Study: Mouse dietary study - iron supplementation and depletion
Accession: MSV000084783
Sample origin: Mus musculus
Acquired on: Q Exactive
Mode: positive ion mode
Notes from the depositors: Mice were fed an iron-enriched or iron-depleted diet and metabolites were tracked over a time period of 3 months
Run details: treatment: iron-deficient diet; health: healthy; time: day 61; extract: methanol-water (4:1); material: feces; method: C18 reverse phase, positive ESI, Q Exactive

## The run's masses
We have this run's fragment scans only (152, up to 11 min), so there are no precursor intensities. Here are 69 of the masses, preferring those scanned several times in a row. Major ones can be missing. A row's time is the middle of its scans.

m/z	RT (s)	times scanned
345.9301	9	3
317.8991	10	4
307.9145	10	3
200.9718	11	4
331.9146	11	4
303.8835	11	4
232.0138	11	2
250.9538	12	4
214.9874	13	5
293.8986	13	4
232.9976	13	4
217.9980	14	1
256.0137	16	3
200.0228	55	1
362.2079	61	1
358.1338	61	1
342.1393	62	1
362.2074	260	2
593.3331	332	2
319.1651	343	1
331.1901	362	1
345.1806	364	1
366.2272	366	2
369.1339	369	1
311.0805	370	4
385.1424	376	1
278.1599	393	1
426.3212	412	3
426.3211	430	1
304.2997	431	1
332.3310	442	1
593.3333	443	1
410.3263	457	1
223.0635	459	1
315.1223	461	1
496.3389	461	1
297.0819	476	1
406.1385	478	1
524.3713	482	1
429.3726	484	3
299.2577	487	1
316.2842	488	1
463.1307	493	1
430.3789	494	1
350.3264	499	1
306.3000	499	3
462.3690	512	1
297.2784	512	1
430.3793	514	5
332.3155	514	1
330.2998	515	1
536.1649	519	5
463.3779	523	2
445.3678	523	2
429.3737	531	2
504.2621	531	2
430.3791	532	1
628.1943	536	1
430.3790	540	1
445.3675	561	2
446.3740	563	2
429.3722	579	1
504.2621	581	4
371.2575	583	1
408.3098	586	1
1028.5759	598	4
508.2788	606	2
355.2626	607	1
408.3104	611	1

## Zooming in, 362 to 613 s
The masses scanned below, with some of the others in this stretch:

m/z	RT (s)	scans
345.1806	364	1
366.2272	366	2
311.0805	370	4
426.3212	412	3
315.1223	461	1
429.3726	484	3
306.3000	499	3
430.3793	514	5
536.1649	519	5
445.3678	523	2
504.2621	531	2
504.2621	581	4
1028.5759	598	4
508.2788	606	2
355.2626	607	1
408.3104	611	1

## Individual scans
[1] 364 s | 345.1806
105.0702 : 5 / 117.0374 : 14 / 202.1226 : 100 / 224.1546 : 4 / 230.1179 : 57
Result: Candidate ion formulas, none certain: C19H25N2O4+, score 0.59. If right, neutral C19H24N2O4, [M+H]+. If C19H25N2O4+: assigned product ions: 230.1179 C14H16NO2+, 202.1226 C13H16NO+, 105.0702 C8H9+.

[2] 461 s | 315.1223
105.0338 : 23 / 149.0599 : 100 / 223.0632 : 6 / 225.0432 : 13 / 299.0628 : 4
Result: Likely Diethylene glycol dibenzoate, O=C(OCCOCCOC(=O)c1ccccc1)c1ccccc1 (C18H18O5, [M+H]+). (p = 0.75).
Ranked candidates for C18H18O5 [M+H]+:
- 0.75 Diethylene glycol dibenzoate, O=C(OCCOCCOC(=O)c1ccccc1)c1ccccc1
- 0.25 not listed
Peak assignments:
- 105.0338: C7H5O+ benzoyl
- 149.0599: C9H9O2+ (*CCOC(=O)c1ccccc1)

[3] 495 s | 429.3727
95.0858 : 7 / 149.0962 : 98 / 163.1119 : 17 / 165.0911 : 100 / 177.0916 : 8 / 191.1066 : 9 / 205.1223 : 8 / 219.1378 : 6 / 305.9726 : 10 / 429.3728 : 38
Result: C29H49O2+; most likely C29H48O2 as [M+H]+. No structure assigned. (p = 0.71). Likely class: Prenol lipids.
Ranked candidates for C29H48O2 [M+H]+:
- 0.29 Cc1c(C)c2c(c(C)c1O)CCC(C)(C=CCC(C)CCCC(C)CCCC(C)C)O2
- 0.03 CCCCCCCCCCCCCC=CCC1(C)CCc2c(C)c(O)c(C)c(C)c2O1
- 0.03 C=C(C)C(CCC(C)CCCC(C)C)CCC1(C)CCc2c(C)c(O)c(C)c(C)c2O1
- 0.65 not listed
Peak assignments:
- 95.0858: C7H11+
- 149.0962: C10H13O+
- 163.1119: C11H15O+
- 165.0911: C10H13O2+
- 177.0916: C11H13O2+
- 191.1066: C12H15O2+
- 205.1223: C13H17O2+
- 219.1378: C14H19O2+
- 429.3728: precursor

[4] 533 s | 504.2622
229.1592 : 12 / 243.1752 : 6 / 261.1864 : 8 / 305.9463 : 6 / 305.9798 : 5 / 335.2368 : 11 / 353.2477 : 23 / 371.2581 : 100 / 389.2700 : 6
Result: The ion is C24H42NO8S+.

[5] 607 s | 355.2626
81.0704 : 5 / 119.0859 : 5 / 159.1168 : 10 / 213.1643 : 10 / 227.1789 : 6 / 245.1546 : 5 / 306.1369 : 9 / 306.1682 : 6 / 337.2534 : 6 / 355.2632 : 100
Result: Best ion formula, uncertain: C24H35O2+. (p = 0.75).
Peak assignments:
- 81.0704: C6H9+
- 119.0859: C9H11+
- 159.1168: C12H15+
- 213.1643: C16H21+
- 227.1789: C17H23+
- 245.1546: C16H21O2+
- 337.2534: C24H33O+
- 355.2632: precursor

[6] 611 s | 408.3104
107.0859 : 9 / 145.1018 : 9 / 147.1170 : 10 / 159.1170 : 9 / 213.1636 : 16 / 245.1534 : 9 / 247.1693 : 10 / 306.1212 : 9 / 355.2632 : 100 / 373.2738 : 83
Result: Tentatively 7alpha-hydroxy-3-oxo-5beta-cholan-24-oate, CC(CCC(=O)O)C1CCC2C3C(O)CC4CC(=O)CCC4(C)C3CCC12C or a related isomer (C24H38O4, [M+NH4]+). (p = 0.66). Likely class: Steroids and steroid derivatives.
Peak assignments:
- 107.0859: C8H11+
- 145.1018: C11H13+
- 147.1170: C11H15+
- 159.1170: C12H15+
- 213.1636: C16H21+
- 247.1693: C16H23O2+
- 355.2632: C24H35O2+
- 373.2738: C24H37O3+

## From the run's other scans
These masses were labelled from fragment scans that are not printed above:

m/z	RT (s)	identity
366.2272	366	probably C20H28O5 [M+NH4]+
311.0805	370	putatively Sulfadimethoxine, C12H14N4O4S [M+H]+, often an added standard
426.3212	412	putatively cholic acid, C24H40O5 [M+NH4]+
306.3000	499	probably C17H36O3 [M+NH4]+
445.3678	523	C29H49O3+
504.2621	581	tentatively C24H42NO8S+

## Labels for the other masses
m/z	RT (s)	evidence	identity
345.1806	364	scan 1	unknown
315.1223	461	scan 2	likely Diethylene glycol dibenzoate, C18H18O5 [M+H]+, usually a lab contaminant
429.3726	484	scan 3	probably C29H48O2 [M+H]+
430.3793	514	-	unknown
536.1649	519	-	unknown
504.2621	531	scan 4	probably C24H42NO8S+
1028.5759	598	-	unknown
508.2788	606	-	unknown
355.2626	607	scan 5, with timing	probably [M+H-2H2O]+ of the molecule that gives 408.3104 (tentatively 7alpha-hydroxy-3-oxo-5beta-cholan-24-oate or an isomer)
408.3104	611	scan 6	tentatively 7alpha-hydroxy-3-oxo-5beta-cholan-24-oate or an isomer, C24H38O4 [M+NH4]+

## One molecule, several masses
- At 611 s, 2 masses probably come from one molecule, tentatively 7alpha-hydroxy-3-oxo-5beta-cholan-24-oate or an isomer (C24H38O4): 408.3104 [M+NH4]+ and 355.2626 [M+H-2H2O]+.